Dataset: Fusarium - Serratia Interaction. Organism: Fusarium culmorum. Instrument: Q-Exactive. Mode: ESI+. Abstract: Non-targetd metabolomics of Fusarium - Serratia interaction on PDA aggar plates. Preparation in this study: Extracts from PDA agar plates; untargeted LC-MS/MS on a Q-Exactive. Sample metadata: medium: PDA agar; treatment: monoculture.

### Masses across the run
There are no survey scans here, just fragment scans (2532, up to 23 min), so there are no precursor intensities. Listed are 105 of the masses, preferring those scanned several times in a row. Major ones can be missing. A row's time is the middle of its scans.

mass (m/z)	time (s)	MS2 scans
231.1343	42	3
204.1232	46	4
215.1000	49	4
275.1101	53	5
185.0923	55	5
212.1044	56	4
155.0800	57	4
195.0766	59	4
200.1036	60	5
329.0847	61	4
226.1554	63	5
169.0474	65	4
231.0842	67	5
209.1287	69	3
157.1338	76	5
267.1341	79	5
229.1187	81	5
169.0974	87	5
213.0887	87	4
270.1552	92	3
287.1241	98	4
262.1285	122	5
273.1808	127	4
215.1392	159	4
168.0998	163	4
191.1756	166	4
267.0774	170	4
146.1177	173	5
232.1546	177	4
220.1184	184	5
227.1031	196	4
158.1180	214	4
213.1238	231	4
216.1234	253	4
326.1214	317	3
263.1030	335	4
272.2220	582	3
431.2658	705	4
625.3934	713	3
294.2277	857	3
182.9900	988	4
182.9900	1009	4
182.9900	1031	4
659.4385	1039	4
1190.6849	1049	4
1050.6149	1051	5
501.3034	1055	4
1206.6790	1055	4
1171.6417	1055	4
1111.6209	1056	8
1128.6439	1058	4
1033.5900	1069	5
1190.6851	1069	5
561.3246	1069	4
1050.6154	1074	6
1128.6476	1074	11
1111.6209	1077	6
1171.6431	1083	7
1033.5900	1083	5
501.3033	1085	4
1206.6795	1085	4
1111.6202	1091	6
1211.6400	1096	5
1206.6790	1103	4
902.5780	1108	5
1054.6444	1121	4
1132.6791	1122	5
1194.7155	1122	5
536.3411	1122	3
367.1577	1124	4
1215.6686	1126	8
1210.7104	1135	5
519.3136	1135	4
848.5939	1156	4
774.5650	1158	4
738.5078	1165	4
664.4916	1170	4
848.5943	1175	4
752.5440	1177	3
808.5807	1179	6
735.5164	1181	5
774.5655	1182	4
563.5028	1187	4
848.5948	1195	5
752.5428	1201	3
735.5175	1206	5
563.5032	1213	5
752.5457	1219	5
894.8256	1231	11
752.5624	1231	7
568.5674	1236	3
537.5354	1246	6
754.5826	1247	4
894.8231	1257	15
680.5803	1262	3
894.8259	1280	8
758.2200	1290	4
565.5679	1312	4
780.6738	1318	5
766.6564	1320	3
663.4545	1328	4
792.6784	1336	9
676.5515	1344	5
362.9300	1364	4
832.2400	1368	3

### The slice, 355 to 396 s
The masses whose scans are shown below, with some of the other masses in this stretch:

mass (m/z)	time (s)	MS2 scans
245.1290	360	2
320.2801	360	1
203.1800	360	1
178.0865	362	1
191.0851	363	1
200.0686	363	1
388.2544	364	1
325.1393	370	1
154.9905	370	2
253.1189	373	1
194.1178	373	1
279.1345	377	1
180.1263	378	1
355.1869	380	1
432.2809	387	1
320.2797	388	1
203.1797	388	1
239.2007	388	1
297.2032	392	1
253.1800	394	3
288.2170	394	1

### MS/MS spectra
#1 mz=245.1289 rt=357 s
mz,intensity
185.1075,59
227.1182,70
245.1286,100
Ion C14H17N2O2+, likely [M+H]+ of C14H16N2O2; structure open. Estimated probability 0.93.
Fragment ions:
185.1075 C12H13N2+
227.1182 C14H15N2O+
245.1286 precursor
Candidates for C14H16N2O2 [M+H]+, with the chance of each:
CC(=O)Nc1cc2ccccc2nc1C(C)(C)O (in silico), p=10%
something else, p=90%

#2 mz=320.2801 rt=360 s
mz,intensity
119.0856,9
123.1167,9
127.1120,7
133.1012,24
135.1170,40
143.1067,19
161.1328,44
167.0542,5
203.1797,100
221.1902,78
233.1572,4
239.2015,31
Best ion formula, uncertain: C17H38NO4+. Estimated probability 0.80.
Fragment ions:
119.0856 C9H11+
123.1167 C9H15+
127.1120 C8H15O+
133.1012 C10H13+
135.1170 C10H15+
143.1067 C8H15O2+
161.1328 C12H17+
203.1797 C15H23+
221.1902 C15H25O+
239.2015 C15H27O2+

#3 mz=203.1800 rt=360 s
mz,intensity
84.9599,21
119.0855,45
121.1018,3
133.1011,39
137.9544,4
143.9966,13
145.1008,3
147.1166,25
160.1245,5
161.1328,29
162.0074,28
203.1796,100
Ion formula C15H23+; adduct and structure open. Estimated probability 1.00.
Fragment ions:
119.0855 C9H11+
121.1018 C9H13+
133.1011 C10H13+
145.1008 C11H13+
147.1166 C11H15+
160.1245 C12H16+•
161.1328 C12H17+
203.1796 precursor
Candidates for C15H24O [M+H-H2O]+, with the chance of each:
CC(C)C1=CC2=C(CCC2(C)O)C(C)CC1, p=9%
CC1CCC=C2C(O)CC3C(C3(C)C)C21C, p=3%
something else, p=88%

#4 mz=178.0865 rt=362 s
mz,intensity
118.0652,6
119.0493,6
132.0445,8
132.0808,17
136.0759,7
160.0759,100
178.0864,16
Ion C10H12NO2+, likely [M+H]+ of C10H11NO2; structure open. Estimated probability 0.89.
Fragment ions:
118.0652 C8H8N+
119.0493 C8H7O+
132.0445 C8H6NO+
132.0808 C9H10N+
136.0759 C8H10NO+
160.0759 C10H10NO+
178.0864 precursor
Candidates for C10H11NO2 [M+H]+, with the chance of each:
3-(2-hydroxyethyl)-1,3-dihydroindol-2-one, O=C1Nc2ccccc2C1CCO, p=9%
3-hydroxy-1,3,4,5-tetrahydro-1-benzazepin-2-one, O=C1Nc2ccccc2CCC1O, p=8%
3a-Hydroxyfuroindoline, OC12CCOC1Nc1ccccc12, p=4%
CC1c2ccccc2NC(=O)C1O (in silico), p=3%
something else, p=76%

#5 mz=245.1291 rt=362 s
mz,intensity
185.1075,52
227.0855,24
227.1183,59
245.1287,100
Ion C14H17N2O2+, likely [M+H]+ of C14H16N2O2; structure open. Estimated probability 0.99.
Fragment ions:
185.1075 C12H13N2+
227.1183 C14H15N2O+
245.1287 precursor
Candidates for C14H16N2O2 [M+H]+, with the chance of each:
3-[2-(2-phenylethyl)-1H-imidazol-5-yl]propanoic acid, O=C(O)CCc1cnc(CCc2ccccc2)[nH]1, p=5%
3-(4-benzyl-5-methyl-1H-imidazol-2-yl)propanoic acid, Cc1[nH]c(CCC(=O)O)nc1Cc1ccccc1, p=5%
something else, p=90%

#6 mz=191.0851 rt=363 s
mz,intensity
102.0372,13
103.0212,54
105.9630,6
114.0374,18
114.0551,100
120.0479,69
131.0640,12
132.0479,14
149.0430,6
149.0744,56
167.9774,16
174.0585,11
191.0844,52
Ion formula C7H15N2O2S+; adduct and structure open. Estimated probability 1.00. Likely class: Carboxylic acids and derivatives.
Fragment ions:
102.0372 C4H8NS+
103.0212 C4H7OS+
114.0374 C5H8NS+
114.0551 C5H8NO2+
120.0479 C4H10NOS+
131.0640 C5H11N2S+
132.0479 C5H10NOS+
149.0744 C5H13N2OS+
174.0585 C7H12NO2S+
191.0844 precursor

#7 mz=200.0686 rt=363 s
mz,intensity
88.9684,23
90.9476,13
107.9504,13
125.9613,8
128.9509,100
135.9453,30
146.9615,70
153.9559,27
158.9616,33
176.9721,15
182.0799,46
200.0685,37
Elutes with scan 4, and together they fit one molecule, C10H11NO2, as [M+H]+ there and [M+Na]+ here. So this ion is probably C10H11NNaO2+.

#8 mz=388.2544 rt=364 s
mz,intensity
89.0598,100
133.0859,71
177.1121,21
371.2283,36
C16H34O9, seen as [M+NH4]+; assigned to Octaethylene glycol, OCCOCCOCCOCCOCCOCCOCCOCCO. Estimated probability 0.91. Likely class: Organooxygen compounds.
Fragment ions:
89.0598 C4H9O2+ (*CCOCCO)
133.0859 C6H13O3+ (*CCOCCOCCO)
177.1121 C8H17O4+ (*CCOCCOCCOCCO)
371.2283 C16H35O9+
Candidates for C16H34O9 [M+NH4]+, with the chance of each:
Octaethylene glycol, OCCOCCOCCOCCOCCOCCOCCOCCO, p=91%
something else, p=9%

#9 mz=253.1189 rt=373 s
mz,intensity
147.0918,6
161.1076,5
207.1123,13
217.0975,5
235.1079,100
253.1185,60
Ion C12H17N2O4+, likely [M+H]+ of C12H16N2O4; structure open. Estimated probability 0.97.
Fragment ions:
147.0918 C9H11N2+
161.1076 C10H13N2+
207.1123 C11H15N2O2+
217.0975 C12H13N2O2+
235.1079 C12H15N2O3+
253.1185 precursor
Candidates for C12H16N2O4 [M+H]+, with the chance of each:
3-ethyl-2,5-pyrazinedipropanoic acid, CCc1nc(CCC(=O)O)cnc1CCC(=O)O, p=20%
Cc1nc(CCC(=O)O)c(C)nc1CCC(=O)O, p=13%
OCC1Cc2nc3c(nc2CO1)C(CO)OCC3, p=5%
something else, p=62%

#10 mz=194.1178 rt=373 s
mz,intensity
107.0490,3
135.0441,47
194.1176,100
Ion formula C11H16NO2+; adduct and structure open. Estimated probability 0.99.
Fragment ions:
107.0490 C7H7O+
135.0441 C8H7O2+
194.1176 precursor

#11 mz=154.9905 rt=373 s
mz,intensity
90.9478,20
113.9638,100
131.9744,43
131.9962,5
Likely inorganic or metal-containing ion. Estimated probability 0.80.

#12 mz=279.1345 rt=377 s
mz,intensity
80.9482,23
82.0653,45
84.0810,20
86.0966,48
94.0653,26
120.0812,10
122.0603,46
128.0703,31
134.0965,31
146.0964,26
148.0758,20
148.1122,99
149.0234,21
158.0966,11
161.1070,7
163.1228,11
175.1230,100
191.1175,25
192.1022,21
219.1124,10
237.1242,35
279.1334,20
Best ion formula, uncertain: C14H19N2O4+. Estimated probability 0.52.
Fragment ions:
82.0653 C5H8N+
84.0810 C5H10N+
86.0966 C5H12N+
94.0653 C6H8N+
120.0812 C8H10N+
122.0603 C7H8NO+
128.0703 C6H10NO2+
134.0965 C9H12N+
146.0964 C10H12N+
148.0758 C9H10NO+
148.1122 C10H14N+
149.0234 C8H5O3+
158.0966 C11H12N+
161.1070 C10H13N2+
163.1228 C10H15N2+
175.1230 C11H15N2+
191.1175 C11H15N2O+
192.1022 C11H14NO2+
219.1124 C12H15N2O2+
237.1242 C12H17N2O3+
279.1334 precursor

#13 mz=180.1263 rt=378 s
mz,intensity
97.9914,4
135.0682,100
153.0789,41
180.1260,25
C6H18N3OP, seen as [M+H]+; assigned to Hexamethylphosphoramide, CN(C)P(=O)(N(C)C)N(C)C. Estimated probability 0.94. Likely class: Organic phosphoric acids and derivatives.
Fragment ions:
135.0682 C4H12N2OP+
180.1260 precursor
Candidates for C6H18N3OP [M+H]+, with the chance of each:
Hexamethylphosphoramide, CN(C)P(=O)(N(C)C)N(C)C, p=94%
something else, p=6%

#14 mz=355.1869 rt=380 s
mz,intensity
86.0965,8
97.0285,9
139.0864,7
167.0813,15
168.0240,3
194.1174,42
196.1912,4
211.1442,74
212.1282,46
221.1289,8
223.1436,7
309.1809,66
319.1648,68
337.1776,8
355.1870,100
Ion C17H27N2O6+, likely [M+H]+ of C17H26N2O6; structure open. Estimated probability 0.84.
Fragment ions:
86.0965 C5H12N+
97.0285 C5H5O2+
139.0864 C7H11N2O+
167.0813 C8H11N2O2+
194.1174 C11H16NO2+
211.1442 C11H19N2O2+
212.1282 C11H18NO3+
221.1289 C12H17N2O2+
223.1436 C12H19N2O2+
309.1809 C16H25N2O4+
319.1648 C17H23N2O4+
355.1870 precursor
Candidates for C17H26N2O6 [M+H]+, with the chance of each:
CC(C)CC1C(=O)N2CCCC2C2(O)OC(C(=O)O)(C(C)C)C(=O)N12, p=27%
something else, p=73%

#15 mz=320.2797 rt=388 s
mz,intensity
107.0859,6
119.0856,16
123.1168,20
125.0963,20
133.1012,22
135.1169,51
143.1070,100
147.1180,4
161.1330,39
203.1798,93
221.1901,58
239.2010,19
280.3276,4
Best ion formula, uncertain: C17H38NO4+. Estimated probability 0.80.
Fragment ions:
107.0859 C8H11+
119.0856 C9H11+
123.1168 C9H15+
125.0963 C8H13O+
133.1012 C10H13+
135.1169 C10H15+
143.1070 C8H15O2+
161.1330 C12H17+
203.1798 C15H23+
221.1901 C15H25O+
239.2010 C15H27O2+

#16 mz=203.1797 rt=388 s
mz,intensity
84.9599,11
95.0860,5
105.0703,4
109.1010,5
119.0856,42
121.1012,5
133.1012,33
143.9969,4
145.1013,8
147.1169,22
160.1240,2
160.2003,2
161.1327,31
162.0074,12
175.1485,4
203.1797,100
Ion formula C15H23+; adduct and structure open. This scan alone may not settle the call. Estimated probability 0.98.
Fragment ions:
95.0860 C7H11+
105.0703 C8H9+
109.1010 C8H13+
119.0856 C9H11+
121.1012 C9H13+
133.1012 C10H13+
145.1013 C11H13+
147.1169 C11H15+
161.1327 C12H17+
175.1485 C13H19+
203.1797 precursor

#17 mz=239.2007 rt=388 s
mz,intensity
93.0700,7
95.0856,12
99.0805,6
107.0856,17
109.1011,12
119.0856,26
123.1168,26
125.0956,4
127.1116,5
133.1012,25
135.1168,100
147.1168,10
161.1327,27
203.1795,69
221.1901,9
Ion formula C15H27O2+; adduct and structure open. Estimated probability 1.00.
Fragment ions:
93.0700 C7H9+
95.0856 C7H11+
99.0805 C6H11O+
107.0856 C8H11+
109.1011 C8H13+
119.0856 C9H11+
123.1168 C9H15+
125.0956 C8H13O+
127.1116 C8H15O+
135.1168 C10H15+
161.1327 C12H17+
203.1795 C15H23+
221.1901 C15H25O+

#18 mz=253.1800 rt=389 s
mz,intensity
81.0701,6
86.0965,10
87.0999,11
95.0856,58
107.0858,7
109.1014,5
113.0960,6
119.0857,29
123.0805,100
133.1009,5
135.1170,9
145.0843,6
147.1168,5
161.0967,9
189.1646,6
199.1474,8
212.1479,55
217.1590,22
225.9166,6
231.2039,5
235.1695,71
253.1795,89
Ion C15H25O3+, likely [M+H]+ of C15H24O3; structure open. Estimated probability 0.84.
Fragment ions:
81.0701 C6H9+
95.0856 C7H11+
107.0858 C8H11+
109.1014 C8H13+
113.0960 C7H13O+
119.0857 C9H11+
123.0805 C8H11O+
133.1009 C10H13+
135.1170 C10H15+
147.1168 C11H15+
189.1646 C14H21+
199.1474 C15H19+
217.1590 C15H21O+
235.1695 C15H23O2+
253.1795 precursor

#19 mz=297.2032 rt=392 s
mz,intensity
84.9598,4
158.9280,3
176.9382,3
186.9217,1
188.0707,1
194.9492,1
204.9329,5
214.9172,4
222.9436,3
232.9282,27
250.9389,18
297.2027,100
Likely inorganic or metal-containing ion. Estimated probability 0.80.

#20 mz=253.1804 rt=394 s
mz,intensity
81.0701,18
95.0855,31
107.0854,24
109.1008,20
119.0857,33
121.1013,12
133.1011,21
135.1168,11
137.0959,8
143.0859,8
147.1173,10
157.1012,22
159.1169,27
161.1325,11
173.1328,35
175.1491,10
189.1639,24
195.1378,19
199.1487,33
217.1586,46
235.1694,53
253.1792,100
Ion formula C15H25O3+; adduct and structure open. Estimated probability 1.00.
Fragment ions:
81.0701 C6H9+
95.0855 C7H11+
107.0854 C8H11+
109.1008 C8H13+
119.0857 C9H11+
121.1013 C9H13+
133.1011 C10H13+
135.1168 C10H15+
137.0959 C9H13O+
147.1173 C11H15+
157.1012 C12H13+
159.1169 C12H15+
161.1325 C12H17+
173.1328 C13H17+
175.1491 C13H19+
189.1639 C14H21+
195.1378 C12H19O2+
199.1487 C15H19+
217.1586 C15H21O+
235.1694 C15H23O2+
253.1792 precursor

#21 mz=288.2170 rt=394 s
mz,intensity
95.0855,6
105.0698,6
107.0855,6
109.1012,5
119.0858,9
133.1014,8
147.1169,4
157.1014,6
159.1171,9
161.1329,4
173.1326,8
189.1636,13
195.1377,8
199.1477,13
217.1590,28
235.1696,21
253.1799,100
Ion C15H30NO4+, likely [M+NH4]+ of C15H26O4; structure open. Estimated probability 0.99. Likely class: Prenol lipids.
Fragment ions:
95.0855 C7H11+
105.0698 C8H9+
107.0855 C8H11+
109.1012 C8H13+
119.0858 C9H11+
133.1014 C10H13+
147.1169 C11H15+
157.1014 C12H13+
159.1171 C12H15+
161.1329 C12H17+
173.1326 C13H17+
189.1636 C14H21+
195.1377 C12H19O2+
199.1477 C15H19+
217.1590 C15H21O+
235.1696 C15H23O2+
253.1799 C15H25O3+

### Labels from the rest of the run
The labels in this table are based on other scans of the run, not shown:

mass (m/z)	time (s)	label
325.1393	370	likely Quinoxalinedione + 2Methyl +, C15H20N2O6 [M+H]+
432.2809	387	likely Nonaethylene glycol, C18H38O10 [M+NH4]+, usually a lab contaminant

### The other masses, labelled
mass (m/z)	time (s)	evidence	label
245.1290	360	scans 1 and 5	probably C14H16N2O2 [M+H]+
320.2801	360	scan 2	tentatively C17H38NO4+
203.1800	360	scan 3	C15H23+
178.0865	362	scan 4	probably C10H11NO2 [M+H]+
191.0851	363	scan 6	C7H15N2O2S+
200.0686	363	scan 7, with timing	probably [M+Na]+ of the molecule that gives 178.0865 (C10H11NO2)
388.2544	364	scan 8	Octaethylene glycol, C16H34O9 [M+NH4]+, usually a lab contaminant
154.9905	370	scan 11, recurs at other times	probably an inorganic or metal-containing ion (perhaps background, or a peak's tail)
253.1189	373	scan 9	probably C12H16N2O4 [M+H]+
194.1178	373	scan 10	C11H16NO2+
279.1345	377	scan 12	tentatively C14H19N2O4+
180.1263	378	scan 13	Hexamethylphosphoramide, C6H18N3OP [M+H]+, usually a lab contaminant
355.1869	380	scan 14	probably C17H26N2O6 [M+H]+
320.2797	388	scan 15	tentatively C17H38NO4+
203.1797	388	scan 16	probably C15H23+
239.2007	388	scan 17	C15H27O2+
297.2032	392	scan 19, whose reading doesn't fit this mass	unknown
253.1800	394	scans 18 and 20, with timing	probably [M+H-H2O]+ of the molecule that gives 288.2170 (C15H26O4)
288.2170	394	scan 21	probably C15H26O4 [M+NH4]+

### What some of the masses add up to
- At 362 s, 2 masses probably come from one molecule, C10H11NO2: 178.0865 [M+H]+ and 200.0686 [M+Na]+.
- At 394 s, 2 masses probably come from one molecule, C15H26O4: 288.2170 [M+NH4]+ and 253.1800 [M+H-H2O]+.